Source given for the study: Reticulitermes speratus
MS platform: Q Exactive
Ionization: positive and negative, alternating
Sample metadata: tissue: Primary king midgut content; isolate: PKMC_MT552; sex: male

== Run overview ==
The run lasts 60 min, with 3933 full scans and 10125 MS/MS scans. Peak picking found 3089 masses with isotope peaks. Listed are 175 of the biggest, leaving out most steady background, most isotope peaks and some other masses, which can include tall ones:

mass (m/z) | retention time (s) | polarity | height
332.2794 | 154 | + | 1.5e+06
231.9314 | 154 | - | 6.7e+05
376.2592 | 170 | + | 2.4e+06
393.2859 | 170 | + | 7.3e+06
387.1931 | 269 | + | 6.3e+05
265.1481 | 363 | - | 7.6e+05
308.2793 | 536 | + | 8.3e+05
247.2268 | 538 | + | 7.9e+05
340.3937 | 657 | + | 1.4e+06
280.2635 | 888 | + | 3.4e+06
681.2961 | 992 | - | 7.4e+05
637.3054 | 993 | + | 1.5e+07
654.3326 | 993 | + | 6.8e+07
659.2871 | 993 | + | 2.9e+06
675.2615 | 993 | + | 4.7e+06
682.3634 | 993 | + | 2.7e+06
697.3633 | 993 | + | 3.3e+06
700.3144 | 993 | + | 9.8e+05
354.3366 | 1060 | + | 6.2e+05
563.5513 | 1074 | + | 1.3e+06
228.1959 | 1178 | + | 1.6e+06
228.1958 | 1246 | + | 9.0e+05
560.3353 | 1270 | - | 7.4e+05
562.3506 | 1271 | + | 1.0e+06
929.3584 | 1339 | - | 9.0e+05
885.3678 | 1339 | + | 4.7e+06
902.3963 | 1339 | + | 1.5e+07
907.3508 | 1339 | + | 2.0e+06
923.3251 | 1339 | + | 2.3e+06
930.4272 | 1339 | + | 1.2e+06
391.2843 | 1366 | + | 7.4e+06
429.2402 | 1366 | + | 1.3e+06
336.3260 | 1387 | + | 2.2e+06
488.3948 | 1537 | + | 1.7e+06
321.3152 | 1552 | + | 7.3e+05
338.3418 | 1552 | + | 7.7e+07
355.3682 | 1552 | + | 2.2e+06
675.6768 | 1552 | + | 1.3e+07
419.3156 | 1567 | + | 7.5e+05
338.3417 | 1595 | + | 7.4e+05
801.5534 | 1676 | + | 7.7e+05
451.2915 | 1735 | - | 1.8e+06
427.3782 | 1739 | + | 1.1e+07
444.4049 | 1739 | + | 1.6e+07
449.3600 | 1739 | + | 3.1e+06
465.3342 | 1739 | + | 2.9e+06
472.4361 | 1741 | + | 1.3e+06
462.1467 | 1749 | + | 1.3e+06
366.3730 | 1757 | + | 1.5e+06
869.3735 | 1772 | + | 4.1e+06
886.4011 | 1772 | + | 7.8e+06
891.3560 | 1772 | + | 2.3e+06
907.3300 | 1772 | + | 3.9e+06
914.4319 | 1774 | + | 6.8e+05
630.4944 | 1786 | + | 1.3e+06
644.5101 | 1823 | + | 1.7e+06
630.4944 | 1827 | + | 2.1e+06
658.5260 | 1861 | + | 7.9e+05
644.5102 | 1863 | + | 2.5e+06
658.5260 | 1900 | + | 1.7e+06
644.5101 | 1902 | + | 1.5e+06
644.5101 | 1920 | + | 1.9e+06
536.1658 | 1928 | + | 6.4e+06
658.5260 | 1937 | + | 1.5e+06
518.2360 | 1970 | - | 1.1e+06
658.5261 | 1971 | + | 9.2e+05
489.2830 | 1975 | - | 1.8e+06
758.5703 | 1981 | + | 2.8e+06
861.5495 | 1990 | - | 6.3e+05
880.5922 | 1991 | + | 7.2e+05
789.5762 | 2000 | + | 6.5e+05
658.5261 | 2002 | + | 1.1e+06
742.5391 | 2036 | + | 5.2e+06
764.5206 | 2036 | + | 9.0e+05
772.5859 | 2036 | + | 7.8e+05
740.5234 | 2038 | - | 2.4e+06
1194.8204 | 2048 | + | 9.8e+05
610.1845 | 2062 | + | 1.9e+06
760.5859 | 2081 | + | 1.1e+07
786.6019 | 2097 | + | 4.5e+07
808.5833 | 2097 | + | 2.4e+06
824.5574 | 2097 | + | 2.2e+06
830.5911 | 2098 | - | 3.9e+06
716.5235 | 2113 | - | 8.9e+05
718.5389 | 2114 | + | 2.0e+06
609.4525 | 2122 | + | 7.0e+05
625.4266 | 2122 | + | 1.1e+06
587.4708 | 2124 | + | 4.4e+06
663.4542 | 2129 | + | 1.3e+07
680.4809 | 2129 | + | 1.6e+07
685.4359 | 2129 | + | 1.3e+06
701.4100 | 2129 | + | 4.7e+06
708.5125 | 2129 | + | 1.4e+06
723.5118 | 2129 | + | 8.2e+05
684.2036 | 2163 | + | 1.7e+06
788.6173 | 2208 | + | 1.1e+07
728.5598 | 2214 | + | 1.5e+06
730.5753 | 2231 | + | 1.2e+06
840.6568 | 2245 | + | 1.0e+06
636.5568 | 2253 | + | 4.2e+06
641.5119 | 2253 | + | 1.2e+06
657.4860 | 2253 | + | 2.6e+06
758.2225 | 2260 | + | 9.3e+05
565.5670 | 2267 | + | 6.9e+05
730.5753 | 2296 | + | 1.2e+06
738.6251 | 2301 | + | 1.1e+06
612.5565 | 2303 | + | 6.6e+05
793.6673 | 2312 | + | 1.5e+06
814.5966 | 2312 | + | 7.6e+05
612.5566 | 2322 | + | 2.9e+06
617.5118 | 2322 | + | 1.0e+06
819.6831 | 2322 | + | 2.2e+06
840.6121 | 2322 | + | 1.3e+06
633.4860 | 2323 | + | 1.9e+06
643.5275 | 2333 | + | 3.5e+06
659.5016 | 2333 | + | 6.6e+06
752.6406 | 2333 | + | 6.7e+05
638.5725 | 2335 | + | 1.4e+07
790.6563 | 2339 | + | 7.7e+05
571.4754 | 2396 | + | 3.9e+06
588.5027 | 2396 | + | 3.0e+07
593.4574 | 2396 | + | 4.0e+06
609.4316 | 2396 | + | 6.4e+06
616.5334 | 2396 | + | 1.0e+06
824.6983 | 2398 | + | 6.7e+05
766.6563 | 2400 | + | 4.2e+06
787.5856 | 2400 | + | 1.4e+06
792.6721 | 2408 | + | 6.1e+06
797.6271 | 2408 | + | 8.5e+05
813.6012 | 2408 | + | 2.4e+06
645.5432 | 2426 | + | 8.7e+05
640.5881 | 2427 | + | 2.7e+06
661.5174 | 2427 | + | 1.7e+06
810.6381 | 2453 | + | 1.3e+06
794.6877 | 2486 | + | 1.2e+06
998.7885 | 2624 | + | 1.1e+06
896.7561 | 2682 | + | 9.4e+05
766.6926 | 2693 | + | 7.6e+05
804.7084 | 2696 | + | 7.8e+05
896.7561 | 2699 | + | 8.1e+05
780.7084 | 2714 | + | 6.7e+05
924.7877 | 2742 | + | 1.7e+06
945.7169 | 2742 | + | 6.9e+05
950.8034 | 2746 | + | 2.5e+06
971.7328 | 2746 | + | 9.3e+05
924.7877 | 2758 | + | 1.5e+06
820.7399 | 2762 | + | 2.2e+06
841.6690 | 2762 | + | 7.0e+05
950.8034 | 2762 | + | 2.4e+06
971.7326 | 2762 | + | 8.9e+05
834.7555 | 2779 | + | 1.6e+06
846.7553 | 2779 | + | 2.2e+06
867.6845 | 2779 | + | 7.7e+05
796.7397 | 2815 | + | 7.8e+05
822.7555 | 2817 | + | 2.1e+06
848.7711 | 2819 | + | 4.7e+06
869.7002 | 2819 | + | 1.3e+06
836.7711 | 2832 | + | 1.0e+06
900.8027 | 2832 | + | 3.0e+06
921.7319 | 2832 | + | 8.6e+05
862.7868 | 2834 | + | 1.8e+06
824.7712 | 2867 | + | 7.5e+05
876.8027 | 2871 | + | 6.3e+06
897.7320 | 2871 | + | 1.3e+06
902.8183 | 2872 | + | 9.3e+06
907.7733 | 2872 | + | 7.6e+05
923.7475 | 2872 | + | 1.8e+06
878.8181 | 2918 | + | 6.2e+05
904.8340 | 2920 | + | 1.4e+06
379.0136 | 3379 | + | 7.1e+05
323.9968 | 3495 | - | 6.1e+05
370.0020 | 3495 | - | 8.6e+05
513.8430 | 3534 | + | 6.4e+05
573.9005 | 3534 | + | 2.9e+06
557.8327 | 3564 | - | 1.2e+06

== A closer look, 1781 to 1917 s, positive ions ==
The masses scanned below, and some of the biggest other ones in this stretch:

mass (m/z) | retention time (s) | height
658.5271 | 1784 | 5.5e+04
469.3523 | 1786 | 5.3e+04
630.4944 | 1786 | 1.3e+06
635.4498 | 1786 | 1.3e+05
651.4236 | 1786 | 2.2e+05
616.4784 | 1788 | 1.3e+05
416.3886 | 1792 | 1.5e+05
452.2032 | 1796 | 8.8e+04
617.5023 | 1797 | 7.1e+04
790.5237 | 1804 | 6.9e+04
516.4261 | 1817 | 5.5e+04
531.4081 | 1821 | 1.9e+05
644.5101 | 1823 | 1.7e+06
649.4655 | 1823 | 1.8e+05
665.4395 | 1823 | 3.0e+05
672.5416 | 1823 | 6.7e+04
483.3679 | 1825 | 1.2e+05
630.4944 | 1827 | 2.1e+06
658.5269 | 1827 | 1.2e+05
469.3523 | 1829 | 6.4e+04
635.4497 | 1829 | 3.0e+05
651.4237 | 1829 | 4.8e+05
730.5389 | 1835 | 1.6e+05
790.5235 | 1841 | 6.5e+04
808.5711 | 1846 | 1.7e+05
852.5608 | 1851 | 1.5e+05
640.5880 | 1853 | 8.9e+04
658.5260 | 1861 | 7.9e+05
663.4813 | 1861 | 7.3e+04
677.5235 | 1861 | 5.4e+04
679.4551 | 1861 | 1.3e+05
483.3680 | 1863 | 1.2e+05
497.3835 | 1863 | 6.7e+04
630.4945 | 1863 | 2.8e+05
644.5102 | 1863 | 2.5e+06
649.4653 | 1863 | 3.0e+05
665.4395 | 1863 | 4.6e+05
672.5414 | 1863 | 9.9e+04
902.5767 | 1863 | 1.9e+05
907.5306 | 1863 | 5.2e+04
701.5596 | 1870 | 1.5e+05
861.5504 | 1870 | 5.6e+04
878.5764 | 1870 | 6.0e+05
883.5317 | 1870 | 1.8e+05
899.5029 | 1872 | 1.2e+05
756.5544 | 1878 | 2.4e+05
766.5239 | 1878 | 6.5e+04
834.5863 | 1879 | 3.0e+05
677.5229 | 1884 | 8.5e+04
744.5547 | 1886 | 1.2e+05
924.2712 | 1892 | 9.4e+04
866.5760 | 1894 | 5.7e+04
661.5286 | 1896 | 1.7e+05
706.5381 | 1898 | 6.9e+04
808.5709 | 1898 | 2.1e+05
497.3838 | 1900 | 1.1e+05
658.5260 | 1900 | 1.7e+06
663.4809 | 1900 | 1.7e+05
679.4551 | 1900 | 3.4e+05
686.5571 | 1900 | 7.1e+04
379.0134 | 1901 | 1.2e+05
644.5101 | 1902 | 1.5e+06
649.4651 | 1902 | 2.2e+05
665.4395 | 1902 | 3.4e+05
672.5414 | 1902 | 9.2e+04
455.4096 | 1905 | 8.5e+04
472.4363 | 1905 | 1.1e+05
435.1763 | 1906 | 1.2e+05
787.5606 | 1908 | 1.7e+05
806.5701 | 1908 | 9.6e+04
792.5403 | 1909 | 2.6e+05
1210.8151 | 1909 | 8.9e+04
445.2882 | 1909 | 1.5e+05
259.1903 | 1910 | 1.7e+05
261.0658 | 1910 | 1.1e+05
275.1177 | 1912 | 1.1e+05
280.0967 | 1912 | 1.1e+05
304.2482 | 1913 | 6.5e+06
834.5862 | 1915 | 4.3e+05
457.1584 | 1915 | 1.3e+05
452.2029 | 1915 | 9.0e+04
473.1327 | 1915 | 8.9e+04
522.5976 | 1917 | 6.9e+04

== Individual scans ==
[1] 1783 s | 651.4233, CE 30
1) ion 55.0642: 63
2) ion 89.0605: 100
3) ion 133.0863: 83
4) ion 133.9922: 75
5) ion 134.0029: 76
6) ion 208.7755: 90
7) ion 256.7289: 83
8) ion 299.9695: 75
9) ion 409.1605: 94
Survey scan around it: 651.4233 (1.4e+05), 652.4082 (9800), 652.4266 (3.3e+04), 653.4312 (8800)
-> Ion formula C35H64KO8+; adduct and structure open. This ion alone may not settle the call. Much of the strong signal is not assigned to this ion.

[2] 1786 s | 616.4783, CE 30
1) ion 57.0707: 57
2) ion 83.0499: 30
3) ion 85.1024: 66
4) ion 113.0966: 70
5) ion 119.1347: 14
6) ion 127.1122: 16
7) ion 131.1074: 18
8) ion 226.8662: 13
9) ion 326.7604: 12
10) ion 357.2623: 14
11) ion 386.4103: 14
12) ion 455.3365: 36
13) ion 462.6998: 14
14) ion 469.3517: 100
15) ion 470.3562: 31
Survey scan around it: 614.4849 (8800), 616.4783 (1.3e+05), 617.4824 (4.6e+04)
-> Likely formula C34H62O8 ([M+NH4]+, ion C34H66NO8+). (p = 0.96).
Candidates for C34H62O8 [M+NH4]+, with the chance of each: 0.14 CCCCCCCC(=O)OCC(COC(=O)CCCCCC)(COC(=O)CCCCCC)COC(=O)CCCCCC (in silico); 0.06 CCCCCCCC(=O)OCC(COC(=O)CCCCC)(COC(=O)CCCCCC)COC(=O)CCCCCCC; 0.80 something else
Annotated peaks: 57.0707 = C4H9+; 83.0499 = C5H7O+; 85.1024 = C6H13+; 113.0966 = C7H13O+; 127.1122 = C8H15O+; 131.1074 = C7H15O2+

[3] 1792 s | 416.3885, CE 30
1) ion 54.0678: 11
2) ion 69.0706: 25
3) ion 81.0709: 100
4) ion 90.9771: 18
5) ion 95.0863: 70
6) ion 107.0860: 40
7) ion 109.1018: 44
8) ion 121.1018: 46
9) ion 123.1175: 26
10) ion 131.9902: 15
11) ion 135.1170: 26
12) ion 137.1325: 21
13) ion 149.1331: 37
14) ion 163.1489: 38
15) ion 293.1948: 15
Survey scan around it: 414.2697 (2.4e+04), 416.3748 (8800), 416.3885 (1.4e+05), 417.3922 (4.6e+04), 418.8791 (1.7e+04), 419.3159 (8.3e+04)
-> Ion formula C28H50NO+; adduct and structure open. (p = 0.99).
Annotated peaks: 69.0706 = C5H9+; 81.0709 = C6H9+; 95.0863 = C7H11+; 107.0860 = C8H11+; 109.1018 = C8H13+; 121.1018 = C9H13+; 123.1175 = C9H15+; 135.1170 = C10H15+; 137.1325 = C10H17+; 149.1331 = C11H17+; 163.1489 = C12H19+

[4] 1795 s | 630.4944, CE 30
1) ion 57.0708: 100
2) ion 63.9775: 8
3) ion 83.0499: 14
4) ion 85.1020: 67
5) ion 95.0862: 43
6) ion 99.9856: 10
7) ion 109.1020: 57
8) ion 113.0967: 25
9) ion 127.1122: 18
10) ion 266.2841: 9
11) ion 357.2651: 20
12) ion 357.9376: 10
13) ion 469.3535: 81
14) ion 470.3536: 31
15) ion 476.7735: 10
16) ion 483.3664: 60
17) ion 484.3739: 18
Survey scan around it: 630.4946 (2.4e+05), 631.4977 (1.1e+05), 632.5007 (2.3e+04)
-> This mass peaks at the same time as that of scan 1, and together they fit one molecule, C35H64O8, as [M+K]+ there and [M+NH4]+ here. [M+NH4]+ of C35H64O8; best candidate, uncertain: [2,2-bis(heptanoyloxymethyl)-3-octanoyloxypropyl] octanoate, CCCCCCCC(=O)OCC(COC(=O)CCCCCC)(COC(=O)CCCCCC)COC(=O)CCCCCCC. (p = 0.57).
Candidates for C35H64O8 [M+NH4]+, with the chance of each: 0.57 [2,2-bis(heptanoyloxymethyl)-3-octanoyloxypropyl] octanoate, CCCCCCCC(=O)OCC(COC(=O)CCCCCC)(COC(=O)CCCCCC)COC(=O)CCCCCCC; 0.43 something else
Annotated peaks: 57.0708 = C4H9+; 83.0499 = C5H7O+; 85.1020 = C6H13+; 95.0862 = C7H11+; 109.1020 = C8H13+; 113.0967 = C7H13O+; 127.1122 = C8H15O+; 266.2841 = C18H36N+; 357.2651 = C20H37O5+; 469.3535 = C27H49O6+

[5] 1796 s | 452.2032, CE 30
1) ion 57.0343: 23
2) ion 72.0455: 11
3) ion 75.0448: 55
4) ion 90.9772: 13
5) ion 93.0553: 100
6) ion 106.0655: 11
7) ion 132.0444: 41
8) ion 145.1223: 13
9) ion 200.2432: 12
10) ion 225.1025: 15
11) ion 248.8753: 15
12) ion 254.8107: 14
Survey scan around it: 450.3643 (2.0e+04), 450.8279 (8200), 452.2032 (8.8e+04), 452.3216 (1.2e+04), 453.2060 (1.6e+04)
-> Likely formula C21H26N2O8 ([M+NH4]+, ion C21H30N3O8+). (p = 0.88). Likely class: Benzene and substituted derivatives. A better scan would help confirm this.
Candidates for C21H26N2O8 [M+NH4]+, with the chance of each: 0.17 O=C(Nc1ccc(Cc2ccc(NC(=O)OCC(O)CO)cc2)cc1)OCC(O)CO (in silico); 0.05 O=C(Nc1ccc(Cc2ccc(NC(=O)OC(CO)CO)cc2)cc1)OC(CO)CO; 0.78 something else
Annotated peaks: 57.0343 = C3H5O+; 72.0455 = C3H6NO+; 75.0448 = C3H7O2+; 93.0553 = C3H9O3+; 106.0655 = C7H8N+; 132.0444 = C8H6NO+; 145.1223 = C8H17O2+; 225.1025 = C14H13N2O+

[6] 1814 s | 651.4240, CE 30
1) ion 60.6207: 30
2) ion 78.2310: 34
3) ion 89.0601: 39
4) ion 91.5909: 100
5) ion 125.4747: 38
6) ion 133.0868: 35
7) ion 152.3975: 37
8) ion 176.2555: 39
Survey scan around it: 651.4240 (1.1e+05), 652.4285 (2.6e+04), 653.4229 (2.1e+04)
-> Ion formula C35H64KO8+; adduct and structure open. This ion alone may not settle the call. Much of the strong signal is not assigned to this ion.

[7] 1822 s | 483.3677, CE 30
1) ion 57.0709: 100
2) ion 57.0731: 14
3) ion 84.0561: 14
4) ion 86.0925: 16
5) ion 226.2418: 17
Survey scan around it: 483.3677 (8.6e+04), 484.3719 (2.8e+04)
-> Ion formula C28H51O6+; adduct and structure open. Possibly formed in the source. (p = 0.97).
Annotated peaks: 57.0709 = C4H9+

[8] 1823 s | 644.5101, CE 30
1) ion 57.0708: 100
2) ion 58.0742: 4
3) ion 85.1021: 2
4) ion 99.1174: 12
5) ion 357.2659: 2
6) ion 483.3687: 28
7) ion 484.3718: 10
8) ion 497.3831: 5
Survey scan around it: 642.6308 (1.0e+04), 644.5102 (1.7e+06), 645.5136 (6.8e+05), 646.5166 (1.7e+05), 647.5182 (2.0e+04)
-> Likely formula C36H66O8 ([M+NH4]+, ion C36H70NO8+). (p = 0.98).
Candidates for C36H66O8 [M+NH4]+, with the chance of each: 0.19 2,3,4-tris(2-ethylhexanoyloxy)butyl 2-ethylhexanoate, CCCCC(CC)C(=O)OCC(OC(=O)C(CC)CCCC)C(COC(=O)C(CC)CCCC)OC(=O)C(CC)CCCC; 0.16 CCCCC(CC)C(=O)OCC(COC(=O)C(CC)CCC)(COC(=O)C(CC)CCCC)COC(=O)C(CC)CCCC (in silico); 0.65 something else
Annotated peaks: 57.0708 = C4H9+; 99.1174 = C7H15+; 483.3687 = C28H51O6+

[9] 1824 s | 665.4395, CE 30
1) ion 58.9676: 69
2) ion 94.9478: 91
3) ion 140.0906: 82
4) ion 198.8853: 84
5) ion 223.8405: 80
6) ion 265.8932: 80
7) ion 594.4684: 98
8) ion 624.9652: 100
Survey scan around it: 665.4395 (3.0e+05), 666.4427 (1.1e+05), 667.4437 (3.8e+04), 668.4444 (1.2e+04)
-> Comes out with scan 8, and the two masses fit one molecule, C36H66O8, as [M+NH4]+ there and [M+K]+ here. The ion is then C36H66KO8+.

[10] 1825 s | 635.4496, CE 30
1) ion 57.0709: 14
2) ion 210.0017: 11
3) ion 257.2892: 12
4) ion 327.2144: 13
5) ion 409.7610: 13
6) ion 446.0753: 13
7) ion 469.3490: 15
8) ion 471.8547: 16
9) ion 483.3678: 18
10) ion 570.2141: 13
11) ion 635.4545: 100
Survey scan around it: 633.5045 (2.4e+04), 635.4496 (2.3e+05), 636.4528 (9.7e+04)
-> Appears at about the same time as scan 6, and the two masses fit one molecule, C35H64O8, as [M+K]+ there and [M+Na]+ here. So this ion is probably C35H64NaO8+.

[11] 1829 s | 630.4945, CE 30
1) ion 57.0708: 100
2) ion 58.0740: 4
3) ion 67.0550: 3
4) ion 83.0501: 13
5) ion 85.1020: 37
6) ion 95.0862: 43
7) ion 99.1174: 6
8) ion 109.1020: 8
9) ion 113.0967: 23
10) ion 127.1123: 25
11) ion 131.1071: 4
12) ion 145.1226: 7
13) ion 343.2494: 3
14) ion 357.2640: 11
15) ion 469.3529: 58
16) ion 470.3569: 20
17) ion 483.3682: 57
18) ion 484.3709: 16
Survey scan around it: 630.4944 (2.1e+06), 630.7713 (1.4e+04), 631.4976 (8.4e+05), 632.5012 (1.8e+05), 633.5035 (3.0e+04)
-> This mass peaks at the same time as that of scan 6, and together they fit one molecule, C35H64O8, as [M+K]+ there and [M+NH4]+ here. [M+NH4]+ of C35H64O8; best candidate, uncertain: [2,2-bis(heptanoyloxymethyl)-3-octanoyloxypropyl] octanoate, CCCCCCCC(=O)OCC(COC(=O)CCCCCC)(COC(=O)CCCCCC)COC(=O)CCCCCCC. (p = 0.57).
Candidates for C35H64O8 [M+NH4]+, with the chance of each: 0.57 [2,2-bis(heptanoyloxymethyl)-3-octanoyloxypropyl] octanoate, CCCCCCCC(=O)OCC(COC(=O)CCCCCC)(COC(=O)CCCCCC)COC(=O)CCCCCCC; 0.43 something else
Annotated peaks: 57.0708 = C4H9+; 83.0501 = C5H7O+; 85.1020 = C6H13+; 95.0862 = C7H11+; 99.1174 = C7H15+; 109.1020 = C8H13+; 113.0967 = C7H13O+; 127.1123 = C8H15O+; 145.1226 = C8H17O2+; 357.2640 = C20H37O5+; 469.3529 = C27H49O6+; 483.3682 = C28H51O6+

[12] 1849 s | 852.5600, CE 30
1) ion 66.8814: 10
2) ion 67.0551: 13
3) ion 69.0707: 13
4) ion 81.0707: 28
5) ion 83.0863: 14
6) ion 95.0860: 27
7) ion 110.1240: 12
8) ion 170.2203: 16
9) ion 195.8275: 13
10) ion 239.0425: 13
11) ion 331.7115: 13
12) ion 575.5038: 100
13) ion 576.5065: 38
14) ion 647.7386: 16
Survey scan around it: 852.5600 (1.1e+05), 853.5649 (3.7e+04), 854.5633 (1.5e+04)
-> PI 34:2, C43H79O13P, [M+NH4]+; phosphatidylinositol by its class-specific fragments.
Annotated peaks: 67.0551 = C5H7+; 69.0707 = C5H9+; 81.0707 = C6H9+; 83.0863 = C6H11+; 95.0860 = C7H11+; 239.0425 = C10H9NO6+•; 575.5038 = C37H67O4+

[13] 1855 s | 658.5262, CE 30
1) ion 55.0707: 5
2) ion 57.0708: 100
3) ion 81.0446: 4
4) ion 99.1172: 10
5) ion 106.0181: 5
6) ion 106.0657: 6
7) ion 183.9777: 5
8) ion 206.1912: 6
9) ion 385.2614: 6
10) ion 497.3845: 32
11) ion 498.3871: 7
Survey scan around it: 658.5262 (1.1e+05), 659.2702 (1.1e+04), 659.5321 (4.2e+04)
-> [M+NH4]+ of C37H68O8; a weak lead is CCCCC(CC)C(=O)OCC(COC(=O)C(CC)CCCC)(COC(=O)C(CC)CCCC)COC(=O)C(CC)CCCC or something close to it. (p = 0.51). Likely class: Carboxylic acids and derivatives.
Candidates for C37H68O8 [M+NH4]+, with the chance of each: 0.25 CCCCC(CC)C(=O)OCC(COC(=O)C(CC)CCCC)(COC(=O)C(CC)CCCC)COC(=O)C(CC)CCCC; 0.13 CCCC(CCC)C(=O)OCC(COC(=O)C(CCC)CCC)(COC(=O)C(CCC)CCC)COC(=O)C(CCC)CCC; 0.05 CC(C)C(C(=O)OCC(COC(=O)C(C(C)C)C(C)C)(COC(=O)C(C(C)C)C(C)C)COC(=O)C(C(C)C)C(C)C)C(C)C; 0.04 [3-octanoyloxy-2,2-bis(octanoyloxymethyl)propyl] octanoate, CCCCCCCC(=O)OCC(COC(=O)CCCCCCC)(COC(=O)CCCCCCC)COC(=O)CCCCCCC; 0.53 something else
Annotated peaks: 57.0708 = C4H9+; 99.1172 = C7H15+; 206.1912 = C14H24N+; 497.3845 = C29H53O6+

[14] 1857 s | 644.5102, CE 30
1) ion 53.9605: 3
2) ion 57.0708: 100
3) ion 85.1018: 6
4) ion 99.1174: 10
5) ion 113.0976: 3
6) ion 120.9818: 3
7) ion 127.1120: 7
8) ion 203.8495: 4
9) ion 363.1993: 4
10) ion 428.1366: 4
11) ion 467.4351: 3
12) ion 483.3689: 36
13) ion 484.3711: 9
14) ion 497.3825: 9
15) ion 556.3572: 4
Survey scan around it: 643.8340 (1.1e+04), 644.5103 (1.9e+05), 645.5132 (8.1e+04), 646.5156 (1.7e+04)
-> Likely formula C36H66O8 ([M+NH4]+, ion C36H70NO8+). (p = 0.98).
Candidates for C36H66O8 [M+NH4]+, with the chance of each: 0.19 2,3,4-tris(2-ethylhexanoyloxy)butyl 2-ethylhexanoate, CCCCC(CC)C(=O)OCC(OC(=O)C(CC)CCCC)C(COC(=O)C(CC)CCCC)OC(=O)C(CC)CCCC; 0.16 CCCCC(CC)C(=O)OCC(COC(=O)C(CC)CCC)(COC(=O)C(CC)CCCC)COC(=O)C(CC)CCCC (in silico); 0.65 something else
Annotated peaks: 57.0708 = C4H9+; 85.1018 = C6H13+; 99.1174 = C7H15+; 127.1120 = C8H15O+; 483.3689 = C28H51O6+

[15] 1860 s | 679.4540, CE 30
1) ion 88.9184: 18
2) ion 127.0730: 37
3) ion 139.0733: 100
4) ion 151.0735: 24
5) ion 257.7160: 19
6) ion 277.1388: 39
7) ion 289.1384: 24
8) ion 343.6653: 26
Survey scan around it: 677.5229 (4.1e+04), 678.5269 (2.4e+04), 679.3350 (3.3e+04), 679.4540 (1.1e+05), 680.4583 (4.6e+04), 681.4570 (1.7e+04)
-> Elutes with scan 13, and the two masses fit one molecule, C37H68O8, as [M+NH4]+ there and [M+K]+ here. That would make the ion C37H68KO8+.

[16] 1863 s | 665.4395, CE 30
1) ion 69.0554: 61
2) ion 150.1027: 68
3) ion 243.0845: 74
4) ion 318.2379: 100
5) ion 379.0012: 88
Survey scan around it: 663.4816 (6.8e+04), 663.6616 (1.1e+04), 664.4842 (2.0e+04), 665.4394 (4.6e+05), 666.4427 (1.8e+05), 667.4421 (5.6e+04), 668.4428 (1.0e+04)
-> Appears at about the same time as scan 14, and together they fit one molecule, C36H66O8, as [M+NH4]+ there and [M+K]+ here. The ion is then C36H66KO8+.

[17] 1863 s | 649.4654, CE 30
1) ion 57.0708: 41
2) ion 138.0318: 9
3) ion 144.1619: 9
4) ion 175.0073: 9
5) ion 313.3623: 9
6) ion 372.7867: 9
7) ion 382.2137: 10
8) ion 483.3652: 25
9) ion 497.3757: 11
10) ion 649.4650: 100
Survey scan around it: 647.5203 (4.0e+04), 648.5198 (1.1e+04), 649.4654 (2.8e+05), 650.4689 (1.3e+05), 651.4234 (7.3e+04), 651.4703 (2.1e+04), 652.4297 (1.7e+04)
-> Appears at about the same time as scan 14, and the two masses fit one molecule, C36H66O8, as [M+NH4]+ there and [M+Na]+ here. So this ion is probably C36H66NaO8+.

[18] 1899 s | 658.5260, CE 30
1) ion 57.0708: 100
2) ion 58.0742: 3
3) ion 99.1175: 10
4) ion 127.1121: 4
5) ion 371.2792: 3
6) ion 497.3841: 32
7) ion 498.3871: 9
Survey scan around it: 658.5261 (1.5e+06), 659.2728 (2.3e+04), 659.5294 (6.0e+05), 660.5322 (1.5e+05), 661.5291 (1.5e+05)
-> [M+NH4]+ of C37H68O8; a weak lead is CCCCC(CC)C(=O)OCC(COC(=O)C(CC)CCCC)(COC(=O)C(CC)CCCC)COC(=O)C(CC)CCCC or something close to it. (p = 0.51). Likely class: Carboxylic acids and derivatives.
Candidates for C37H68O8 [M+NH4]+, with the chance of each: 0.25 CCCCC(CC)C(=O)OCC(COC(=O)C(CC)CCCC)(COC(=O)C(CC)CCCC)COC(=O)C(CC)CCCC; 0.13 CCCC(CCC)C(=O)OCC(COC(=O)C(CCC)CCC)(COC(=O)C(CCC)CCC)COC(=O)C(CCC)CCC; 0.05 CC(C)C(C(=O)OCC(COC(=O)C(C(C)C)C(C)C)(COC(=O)C(C(C)C)C(C)C)COC(=O)C(C(C)C)C(C)C)C(C)C; 0.04 [3-octanoyloxy-2,2-bis(octanoyloxymethyl)propyl] octanoate, CCCCCCCC(=O)OCC(COC(=O)CCCCCCC)(COC(=O)CCCCCCC)COC(=O)CCCCCCC; 0.53 something else
Annotated peaks: 57.0708 = C4H9+; 99.1175 = C7H15+; 127.1121 = C8H15O+; 497.3841 = C29H53O6+

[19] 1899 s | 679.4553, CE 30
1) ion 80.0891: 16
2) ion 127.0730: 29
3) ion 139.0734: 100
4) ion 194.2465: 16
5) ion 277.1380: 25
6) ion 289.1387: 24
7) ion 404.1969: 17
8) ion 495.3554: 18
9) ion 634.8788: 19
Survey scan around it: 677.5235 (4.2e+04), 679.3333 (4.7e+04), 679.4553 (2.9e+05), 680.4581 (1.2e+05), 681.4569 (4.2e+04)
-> Comes out with scan 18, and the two masses fit one molecule, C37H68O8, as [M+NH4]+ there and [M+K]+ here. So this ion is probably C37H68KO8+.

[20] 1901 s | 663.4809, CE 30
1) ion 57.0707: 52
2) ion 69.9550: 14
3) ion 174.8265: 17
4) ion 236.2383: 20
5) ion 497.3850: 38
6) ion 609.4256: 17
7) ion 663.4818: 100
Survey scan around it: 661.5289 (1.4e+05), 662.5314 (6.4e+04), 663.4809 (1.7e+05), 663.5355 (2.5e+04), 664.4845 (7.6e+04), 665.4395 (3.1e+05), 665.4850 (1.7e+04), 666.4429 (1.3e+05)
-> Appears at about the same time as scan 18, and the two masses fit one molecule, C37H68O8, as [M+NH4]+ there and [M+Na]+ here. [M+Na]+ of C37H68O8; a weak lead is CCCCC(CC)C(=O)OCC(COC(=O)C(CC)CCCC)(COC(=O)C(CC)CCCC)COC(=O)C(CC)CCCC or something close to it. (p = 0.51). Likely class: Carboxylic acids and derivatives. This ion alone may not settle the call.
Annotated peaks: 57.0707 = C4H9+; 497.3850 = C29H53O6+; 663.4818 = C37H68NaO8+ (precursor)

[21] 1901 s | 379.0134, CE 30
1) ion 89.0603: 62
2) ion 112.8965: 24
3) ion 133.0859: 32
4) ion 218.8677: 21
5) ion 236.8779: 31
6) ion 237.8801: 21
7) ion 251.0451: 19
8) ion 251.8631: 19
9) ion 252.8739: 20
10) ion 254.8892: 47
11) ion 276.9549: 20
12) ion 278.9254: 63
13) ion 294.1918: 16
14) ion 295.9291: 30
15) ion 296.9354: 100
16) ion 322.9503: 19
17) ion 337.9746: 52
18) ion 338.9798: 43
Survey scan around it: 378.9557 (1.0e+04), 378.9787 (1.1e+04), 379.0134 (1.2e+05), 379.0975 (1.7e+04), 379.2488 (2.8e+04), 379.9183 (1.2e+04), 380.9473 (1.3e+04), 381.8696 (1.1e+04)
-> Likely inorganic or metal-containing ion. (p = 0.80)

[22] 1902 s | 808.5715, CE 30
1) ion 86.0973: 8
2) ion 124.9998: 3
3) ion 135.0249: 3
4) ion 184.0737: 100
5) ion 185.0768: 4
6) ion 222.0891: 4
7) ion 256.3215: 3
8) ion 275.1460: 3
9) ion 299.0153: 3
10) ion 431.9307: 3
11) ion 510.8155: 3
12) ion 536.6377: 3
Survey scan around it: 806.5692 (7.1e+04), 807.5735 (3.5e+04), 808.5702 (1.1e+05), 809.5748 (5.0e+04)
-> Likely formula C42H82NO11P ([M+H]+, ion C42H83NO11P+). (p = 0.86). Likely class: Glycerophospholipids.
Annotated peaks: 86.0973 = C5H12N+; 184.0737 = C5H15NO4P+

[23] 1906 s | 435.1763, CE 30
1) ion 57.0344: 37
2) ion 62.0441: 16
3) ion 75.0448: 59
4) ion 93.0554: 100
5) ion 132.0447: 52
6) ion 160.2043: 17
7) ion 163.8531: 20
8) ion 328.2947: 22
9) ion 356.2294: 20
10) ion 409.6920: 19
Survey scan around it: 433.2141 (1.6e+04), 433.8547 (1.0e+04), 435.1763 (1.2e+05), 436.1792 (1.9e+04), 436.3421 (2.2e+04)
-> Ion formula probably C21H27N2O8+. This ion alone may not settle the call. (p = 0.87).
Annotated peaks: 57.0344 = C3H5O+; 75.0448 = C3H7O2+; 93.0554 = C3H9O3+; 132.0447 = C8H6NO+

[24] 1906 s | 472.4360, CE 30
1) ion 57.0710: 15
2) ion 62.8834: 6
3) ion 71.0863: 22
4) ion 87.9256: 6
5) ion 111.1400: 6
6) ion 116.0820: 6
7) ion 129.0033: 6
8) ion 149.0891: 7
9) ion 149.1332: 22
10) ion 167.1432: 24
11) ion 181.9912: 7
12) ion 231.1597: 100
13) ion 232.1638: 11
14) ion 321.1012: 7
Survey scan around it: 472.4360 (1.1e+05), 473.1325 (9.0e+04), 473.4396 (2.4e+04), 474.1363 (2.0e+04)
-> Formula candidates: C28H58NO4+, score 0.77. Under C28H58NO4+: assigned ions: 231.1597 C12H23O4+, 167.1432 C11H19O+, 149.1332 C11H17+, 71.0863 C5H11+, 57.0710 C4H9+.

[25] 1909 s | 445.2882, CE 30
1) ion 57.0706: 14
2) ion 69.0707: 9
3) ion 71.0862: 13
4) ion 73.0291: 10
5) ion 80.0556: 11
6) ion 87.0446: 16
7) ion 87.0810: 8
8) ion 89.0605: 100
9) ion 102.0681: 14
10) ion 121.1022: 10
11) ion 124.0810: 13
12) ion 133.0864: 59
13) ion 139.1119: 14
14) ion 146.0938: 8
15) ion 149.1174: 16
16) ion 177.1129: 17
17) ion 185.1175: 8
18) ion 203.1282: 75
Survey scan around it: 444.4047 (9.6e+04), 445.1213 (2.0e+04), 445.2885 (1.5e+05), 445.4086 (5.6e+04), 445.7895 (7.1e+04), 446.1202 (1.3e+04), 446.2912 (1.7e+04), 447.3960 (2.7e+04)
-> No confident match or formula. The spectrum may be mixed.

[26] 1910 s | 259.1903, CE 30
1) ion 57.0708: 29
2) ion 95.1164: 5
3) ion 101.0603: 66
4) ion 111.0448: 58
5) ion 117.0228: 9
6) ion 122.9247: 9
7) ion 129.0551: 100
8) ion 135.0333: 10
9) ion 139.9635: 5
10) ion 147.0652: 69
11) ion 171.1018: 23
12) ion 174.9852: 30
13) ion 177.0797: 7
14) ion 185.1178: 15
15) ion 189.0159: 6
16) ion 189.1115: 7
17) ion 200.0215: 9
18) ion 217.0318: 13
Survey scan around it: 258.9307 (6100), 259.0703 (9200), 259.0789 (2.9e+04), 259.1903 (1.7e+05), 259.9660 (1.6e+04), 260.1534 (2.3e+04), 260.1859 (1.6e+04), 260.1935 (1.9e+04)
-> [M+H]+ of C14H26O4; best candidate, uncertain: dibutyladipate, CCCCOC(=O)CCCCC(=O)OCCCC. (p = 0.55). Likely class: Fatty Acyls.
Candidates for C14H26O4 [M+H]+, with the chance of each: 0.55 dibutyladipate, CCCCOC(=O)CCCCC(=O)OCCCC; 0.19 Diisobutyl adipate, CC(C)COC(=O)CCCCC(=O)OCC(C)C; 0.26 something else
Annotated peaks: 57.0708 = C4H9+; 101.0603 = C5H9O2+; 111.0448 = C6H7O2+; 129.0551 = C6H9O3+; 147.0652 = C6H11O4+; 171.1018 = C9H15O3+ loss of C5H12O; 185.1178 = C10H17O3+ loss of C4H10O

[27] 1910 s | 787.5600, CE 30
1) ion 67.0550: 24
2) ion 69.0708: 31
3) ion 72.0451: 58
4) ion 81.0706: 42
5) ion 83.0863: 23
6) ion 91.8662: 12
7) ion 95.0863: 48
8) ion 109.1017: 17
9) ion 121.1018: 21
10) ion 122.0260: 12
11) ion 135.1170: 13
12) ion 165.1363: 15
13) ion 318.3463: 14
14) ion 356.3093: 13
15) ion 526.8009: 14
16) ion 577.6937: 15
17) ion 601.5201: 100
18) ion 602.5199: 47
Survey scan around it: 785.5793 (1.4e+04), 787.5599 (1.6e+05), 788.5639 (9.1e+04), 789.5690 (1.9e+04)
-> Not annotated.

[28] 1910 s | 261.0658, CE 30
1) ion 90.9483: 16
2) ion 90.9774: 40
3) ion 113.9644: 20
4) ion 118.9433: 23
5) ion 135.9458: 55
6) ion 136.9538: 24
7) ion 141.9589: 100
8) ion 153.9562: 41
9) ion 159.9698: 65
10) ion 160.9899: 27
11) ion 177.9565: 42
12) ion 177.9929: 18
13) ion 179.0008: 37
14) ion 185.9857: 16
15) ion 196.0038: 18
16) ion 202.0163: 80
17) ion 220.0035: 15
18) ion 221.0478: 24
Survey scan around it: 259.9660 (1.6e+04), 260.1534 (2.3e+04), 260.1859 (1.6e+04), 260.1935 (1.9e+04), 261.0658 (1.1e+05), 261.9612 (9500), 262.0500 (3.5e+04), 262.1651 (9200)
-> Probably not a sample metabolite as such: iron adduct ion, FeC9H19NO4+. (p = 0.83)

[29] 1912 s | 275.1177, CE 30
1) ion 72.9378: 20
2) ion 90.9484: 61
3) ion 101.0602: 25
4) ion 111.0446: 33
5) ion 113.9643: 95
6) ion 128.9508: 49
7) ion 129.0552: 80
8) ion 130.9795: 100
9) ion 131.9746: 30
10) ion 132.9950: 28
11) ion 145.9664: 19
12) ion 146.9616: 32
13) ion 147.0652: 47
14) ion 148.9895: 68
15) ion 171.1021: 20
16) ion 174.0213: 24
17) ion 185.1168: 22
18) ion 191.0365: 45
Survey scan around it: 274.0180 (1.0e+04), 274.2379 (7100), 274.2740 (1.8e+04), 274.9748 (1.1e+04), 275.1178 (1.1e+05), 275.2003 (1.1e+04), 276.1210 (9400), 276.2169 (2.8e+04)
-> Probably not a sample metabolite as such: iron adduct ion, FeC11H25NO3+. (p = 0.91)

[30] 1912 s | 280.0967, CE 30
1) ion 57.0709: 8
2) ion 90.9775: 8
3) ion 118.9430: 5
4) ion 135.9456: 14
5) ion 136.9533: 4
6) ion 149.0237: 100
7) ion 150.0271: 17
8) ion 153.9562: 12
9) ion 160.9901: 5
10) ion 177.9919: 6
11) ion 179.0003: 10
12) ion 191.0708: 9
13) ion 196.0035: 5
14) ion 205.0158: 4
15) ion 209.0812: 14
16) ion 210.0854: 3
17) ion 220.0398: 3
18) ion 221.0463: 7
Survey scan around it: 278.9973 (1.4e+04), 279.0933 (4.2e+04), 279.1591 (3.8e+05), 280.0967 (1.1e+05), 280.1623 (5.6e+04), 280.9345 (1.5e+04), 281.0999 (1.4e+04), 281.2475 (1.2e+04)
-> Formula candidates: C17H14NO3+, score 0.34.

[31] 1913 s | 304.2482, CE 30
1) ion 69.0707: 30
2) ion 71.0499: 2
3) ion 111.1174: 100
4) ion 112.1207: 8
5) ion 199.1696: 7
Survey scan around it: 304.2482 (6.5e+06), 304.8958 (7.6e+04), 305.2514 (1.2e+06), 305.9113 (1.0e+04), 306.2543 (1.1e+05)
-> Likely 2,2,4-Trimethyl-1,3-pentadienol diisobutyrate, CC(C)C(=O)OCC(C)(C)C(OC(=O)C(C)C)C(C)C (C16H30O4, [M+NH4]+). (p = 0.87). Likely class: Carboxylic acids and derivatives.
Candidates for C16H30O4 [M+NH4]+, with the chance of each: 0.87 2,2,4-Trimethyl-1,3-pentadienol diisobutyrate, CC(C)C(=O)OCC(C)(C)C(OC(=O)C(C)C)C(C)C; 0.04 (3-butanoyloxy-2,2,4-trimethylpentyl) butanoate, CCCC(=O)OCC(C)(C)C(OC(=O)CCC)C(C)C; 0.09 something else
Annotated peaks: 69.0707 = C5H9+; 111.1174 = C8H15+; 199.1696 = C12H23O2+

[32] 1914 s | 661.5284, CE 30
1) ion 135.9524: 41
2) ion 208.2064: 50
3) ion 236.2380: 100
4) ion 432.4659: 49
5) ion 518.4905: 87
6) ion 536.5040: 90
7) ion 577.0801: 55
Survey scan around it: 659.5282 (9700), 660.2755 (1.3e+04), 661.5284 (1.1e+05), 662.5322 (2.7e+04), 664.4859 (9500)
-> A weak lead: PE-Cer 34:1;O2, C36H73N2O6P, [M+H]+. A better scan would help confirm this. (p = 0.67).
Annotated peaks: 208.2064 = C14H26N+; 236.2380 = C16H30N+; 536.5040 = C34H66NO3+

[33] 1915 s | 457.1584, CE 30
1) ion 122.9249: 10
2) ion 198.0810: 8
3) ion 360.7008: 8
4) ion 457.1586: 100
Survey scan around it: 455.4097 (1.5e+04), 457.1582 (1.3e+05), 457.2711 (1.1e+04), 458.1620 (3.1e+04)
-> Ion formula probably C21H26N2NaO8+. This ion alone may not settle the call.

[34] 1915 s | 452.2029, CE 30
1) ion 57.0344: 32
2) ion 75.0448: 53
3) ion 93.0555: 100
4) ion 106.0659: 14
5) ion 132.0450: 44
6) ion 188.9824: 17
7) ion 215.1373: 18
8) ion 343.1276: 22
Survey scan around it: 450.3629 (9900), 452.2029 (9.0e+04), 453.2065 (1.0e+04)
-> Likely formula C21H26N2O8 ([M+NH4]+, ion C21H30N3O8+). (p = 0.88). Likely class: Benzene and substituted derivatives. A better scan would help confirm this.
Candidates for C21H26N2O8 [M+NH4]+, with the chance of each: 0.17 O=C(Nc1ccc(Cc2ccc(NC(=O)OCC(O)CO)cc2)cc1)OCC(O)CO (in silico); 0.05 O=C(Nc1ccc(Cc2ccc(NC(=O)OC(CO)CO)cc2)cc1)OC(CO)CO; 0.78 something else
Annotated peaks: 57.0344 = C3H5O+; 75.0448 = C3H7O2+; 93.0555 = C3H9O3+; 106.0659 = C7H8N+; 132.0450 = C8H6NO+; 343.1276 = C15H21NO8+•

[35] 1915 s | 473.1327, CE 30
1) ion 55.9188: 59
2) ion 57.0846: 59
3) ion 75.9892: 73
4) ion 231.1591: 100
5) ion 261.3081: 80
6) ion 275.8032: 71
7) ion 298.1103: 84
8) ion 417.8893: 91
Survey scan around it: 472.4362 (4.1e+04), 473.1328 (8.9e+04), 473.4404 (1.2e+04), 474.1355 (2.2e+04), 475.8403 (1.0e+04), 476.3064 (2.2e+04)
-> Ion formula probably C21H26KN2O8+. This ion alone may not settle the call. Much of the strong signal is not assigned to this ion.

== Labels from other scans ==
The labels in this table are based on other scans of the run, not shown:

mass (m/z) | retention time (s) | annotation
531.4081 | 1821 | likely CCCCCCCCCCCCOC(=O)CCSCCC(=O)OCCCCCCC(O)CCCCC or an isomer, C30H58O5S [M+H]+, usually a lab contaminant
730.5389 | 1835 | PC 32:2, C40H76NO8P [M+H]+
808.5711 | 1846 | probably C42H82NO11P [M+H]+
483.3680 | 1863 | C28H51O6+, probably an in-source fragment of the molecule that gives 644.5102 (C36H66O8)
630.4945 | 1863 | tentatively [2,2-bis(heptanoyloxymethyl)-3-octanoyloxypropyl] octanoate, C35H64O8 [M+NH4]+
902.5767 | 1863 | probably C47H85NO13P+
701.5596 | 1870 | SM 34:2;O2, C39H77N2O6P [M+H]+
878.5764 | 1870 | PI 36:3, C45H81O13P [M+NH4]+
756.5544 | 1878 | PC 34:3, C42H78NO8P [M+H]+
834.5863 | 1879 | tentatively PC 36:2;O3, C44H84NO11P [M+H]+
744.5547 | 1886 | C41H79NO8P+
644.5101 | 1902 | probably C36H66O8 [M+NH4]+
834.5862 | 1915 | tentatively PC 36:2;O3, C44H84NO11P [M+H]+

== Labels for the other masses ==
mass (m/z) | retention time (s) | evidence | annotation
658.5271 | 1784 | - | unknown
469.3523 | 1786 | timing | probably an in-source fragment of the molecule that gives 630.4944 (C35H64O8)
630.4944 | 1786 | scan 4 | tentatively [2,2-bis(heptanoyloxymethyl)-3-octanoyloxypropyl] octanoate, C35H64O8 [M+NH4]+
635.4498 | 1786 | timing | probably [M+Na]+ of the molecule that gives 630.4944 (C35H64O8)
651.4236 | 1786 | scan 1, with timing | probably [M+K]+ of the molecule that gives 630.4944 (C35H64O8)
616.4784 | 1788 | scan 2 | probably C34H62O8 [M+NH4]+
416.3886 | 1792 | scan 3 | C28H50NO+
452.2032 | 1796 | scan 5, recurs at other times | probably C21H26N2O8 [M+NH4]+ (perhaps background, or a peak's tail)
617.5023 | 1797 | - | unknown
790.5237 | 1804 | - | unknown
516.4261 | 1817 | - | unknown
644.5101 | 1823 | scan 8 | probably C36H66O8 [M+NH4]+
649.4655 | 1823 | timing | probably [M+Na]+ of the molecule that gives 644.5101 (C36H66O8)
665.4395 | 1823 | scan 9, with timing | probably [M+K]+ of the molecule that gives 644.5101 (C36H66O8)
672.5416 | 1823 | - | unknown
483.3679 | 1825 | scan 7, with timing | C28H51O6+, probably an in-source fragment of the molecule that gives 630.4944 (C35H64O8)
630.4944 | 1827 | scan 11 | tentatively [2,2-bis(heptanoyloxymethyl)-3-octanoyloxypropyl] octanoate, C35H64O8 [M+NH4]+
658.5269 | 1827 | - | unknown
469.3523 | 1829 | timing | probably an in-source fragment of the molecule that gives 630.4944 (C35H64O8)
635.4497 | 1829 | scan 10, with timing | probably [M+Na]+ of the molecule that gives 630.4944 (C35H64O8)
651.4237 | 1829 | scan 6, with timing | probably [M+K]+ of the molecule that gives 630.4944 (C35H64O8)
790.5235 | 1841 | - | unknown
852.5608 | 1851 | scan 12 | PI 34:2, C43H79O13P [M+NH4]+
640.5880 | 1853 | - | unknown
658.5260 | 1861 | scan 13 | tentatively CCCCC(CC)C(=O)OCC(COC(=O)C(CC)CCCC)(COC(=O)C(CC)CCCC)COC(=O)C(CC)CCCC or an isomer, C37H68O8 [M+NH4]+, usually a lab contaminant
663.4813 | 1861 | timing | probably [M+Na]+ of the molecule that gives 658.5260 (C37H68O8), usually a lab contaminant
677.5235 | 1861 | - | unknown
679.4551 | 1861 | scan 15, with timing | probably [M+K]+ of the molecule that gives 658.5260 (C37H68O8), usually a lab contaminant
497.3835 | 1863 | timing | probably an in-source fragment of the molecule that gives 658.5260 (C37H68O8), usually a lab contaminant
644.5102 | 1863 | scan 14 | probably C36H66O8 [M+NH4]+
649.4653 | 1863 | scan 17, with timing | probably [M+Na]+ of the molecule that gives 644.5102 (C36H66O8)
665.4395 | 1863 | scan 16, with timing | probably [M+K]+ of the molecule that gives 644.5102 (C36H66O8)
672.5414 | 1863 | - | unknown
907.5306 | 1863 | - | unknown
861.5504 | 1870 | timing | probably [M+H]+ of the molecule that gives 878.5764 (PI 36:3)
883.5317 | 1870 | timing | probably [M+Na]+ of the molecule that gives 878.5764 (PI 36:3)
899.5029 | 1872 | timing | probably [M+K]+ of the molecule that gives 878.5764 (PI 36:3)
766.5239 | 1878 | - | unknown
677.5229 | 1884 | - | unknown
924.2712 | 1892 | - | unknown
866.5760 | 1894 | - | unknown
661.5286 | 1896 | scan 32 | tentatively PE-Cer 34:1;O2, C36H73N2O6P [M+H]+
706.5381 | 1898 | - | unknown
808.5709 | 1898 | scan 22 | probably C42H82NO11P [M+H]+
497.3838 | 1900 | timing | probably an in-source fragment of the molecule that gives 658.5260 (C37H68O8), usually a lab contaminant
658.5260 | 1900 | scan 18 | tentatively CCCCC(CC)C(=O)OCC(COC(=O)C(CC)CCCC)(COC(=O)C(CC)CCCC)COC(=O)C(CC)CCCC or an isomer, C37H68O8 [M+NH4]+, usually a lab contaminant
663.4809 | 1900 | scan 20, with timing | probably [M+Na]+ of the molecule that gives 658.5260 (C37H68O8), usually a lab contaminant
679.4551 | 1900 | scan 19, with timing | probably [M+K]+ of the molecule that gives 658.5260 (C37H68O8), usually a lab contaminant
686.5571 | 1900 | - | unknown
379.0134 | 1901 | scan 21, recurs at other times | probably an inorganic or metal-containing ion (perhaps background, or a peak's tail)
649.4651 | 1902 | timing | probably [M+Na]+ of the molecule that gives 644.5101 (C36H66O8)
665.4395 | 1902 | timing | probably [M+K]+ of the molecule that gives 644.5101 (C36H66O8)
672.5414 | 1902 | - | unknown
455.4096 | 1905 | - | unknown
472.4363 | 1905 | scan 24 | unknown
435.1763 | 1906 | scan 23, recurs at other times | tentatively C21H27N2O8+ (perhaps background, or a peak's tail)
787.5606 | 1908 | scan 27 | unknown
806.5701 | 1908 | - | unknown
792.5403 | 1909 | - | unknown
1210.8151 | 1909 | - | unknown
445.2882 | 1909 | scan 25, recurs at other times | unknown (perhaps background, or a peak's tail)
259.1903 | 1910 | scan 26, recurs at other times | tentatively dibutyladipate, C14H26O4 [M+H]+, usually a lab contaminant (perhaps background, or a peak's tail)
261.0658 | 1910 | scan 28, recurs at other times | probably an iron adduct ion (perhaps background, or a peak's tail)
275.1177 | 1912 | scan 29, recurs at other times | probably an iron adduct ion (perhaps background, or a peak's tail)
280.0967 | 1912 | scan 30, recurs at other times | unknown (perhaps background, or a peak's tail)
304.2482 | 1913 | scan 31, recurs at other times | likely 2,2,4-Trimethyl-1,3-pentadienol diisobutyrate, C16H30O4 [M+NH4]+, usually a lab contaminant (perhaps background, or a peak's tail)
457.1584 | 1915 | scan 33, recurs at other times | tentatively C21H26N2NaO8+ (perhaps background, or a peak's tail)
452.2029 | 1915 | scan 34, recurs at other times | probably C21H26N2O8 [M+NH4]+ (perhaps background, or a peak's tail)
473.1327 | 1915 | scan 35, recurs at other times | tentatively C21H26KN2O8+ (the spectrum may be mixed) (perhaps background, or a peak's tail)
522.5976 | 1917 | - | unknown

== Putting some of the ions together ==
- At 1786 s, 4 masses probably come from one molecule, tentatively [2,2-bis(heptanoyloxymethyl)-3-octanoyloxypropyl] octanoate (C35H64O8): 630.4944 [M+NH4]+, 635.4498 [M+Na]+, 651.4236 [M+K]+ and 469.3523 fragment.
- At 1823 s, 3 masses probably come from one molecule, C36H66O8: 644.5101 [M+NH4]+, 649.4655 [M+Na]+ and 665.4395 [M+K]+.
- At 1827 s, 5 masses probably come from one molecule, tentatively [2,2-bis(heptanoyloxymethyl)-3-octanoyloxypropyl] octanoate (C35H64O8): 630.4944 [M+NH4]+, 635.4497 [M+Na]+, 651.4237 [M+K]+, 469.3523 fragment and 483.3679 fragment.
- At 1861 s, 4 masses probably come from one molecule, tentatively CCCCC(CC)C(=O)OCC(COC(=O)C(CC)CCCC)(COC(=O)C(CC)CCCC)COC(=O)C(CC)CCCC or an isomer (C37H68O8), usually a lab contaminant: 658.5260 [M+NH4]+, 663.4813 [M+Na]+, 679.4551 [M+K]+ and 497.3835 fragment.
- At 1863 s, 4 masses probably come from one molecule, C36H66O8: 644.5102 [M+NH4]+, 649.4653 [M+Na]+, 665.4395 [M+K]+ and 483.3680 fragment.
- At 1870 s, 4 masses probably come from one molecule, PI 36:3 (C45H81O13P): 878.5764 [M+NH4]+, 861.5504 [M+H]+, 883.5317 [M+Na]+ and 899.5029 [M+K]+.
- At 1900 s, 4 masses probably come from one molecule, tentatively CCCCC(CC)C(=O)OCC(COC(=O)C(CC)CCCC)(COC(=O)C(CC)CCCC)COC(=O)C(CC)CCCC or an isomer (C37H68O8), usually a lab contaminant: 658.5260 [M+NH4]+, 663.4809 [M+Na]+, 679.4551 [M+K]+ and 497.3838 fragment.
- At 1902 s, 3 masses probably come from one molecule, C36H66O8: 644.5101 [M+NH4]+, 649.4651 [M+Na]+ and 665.4395 [M+K]+.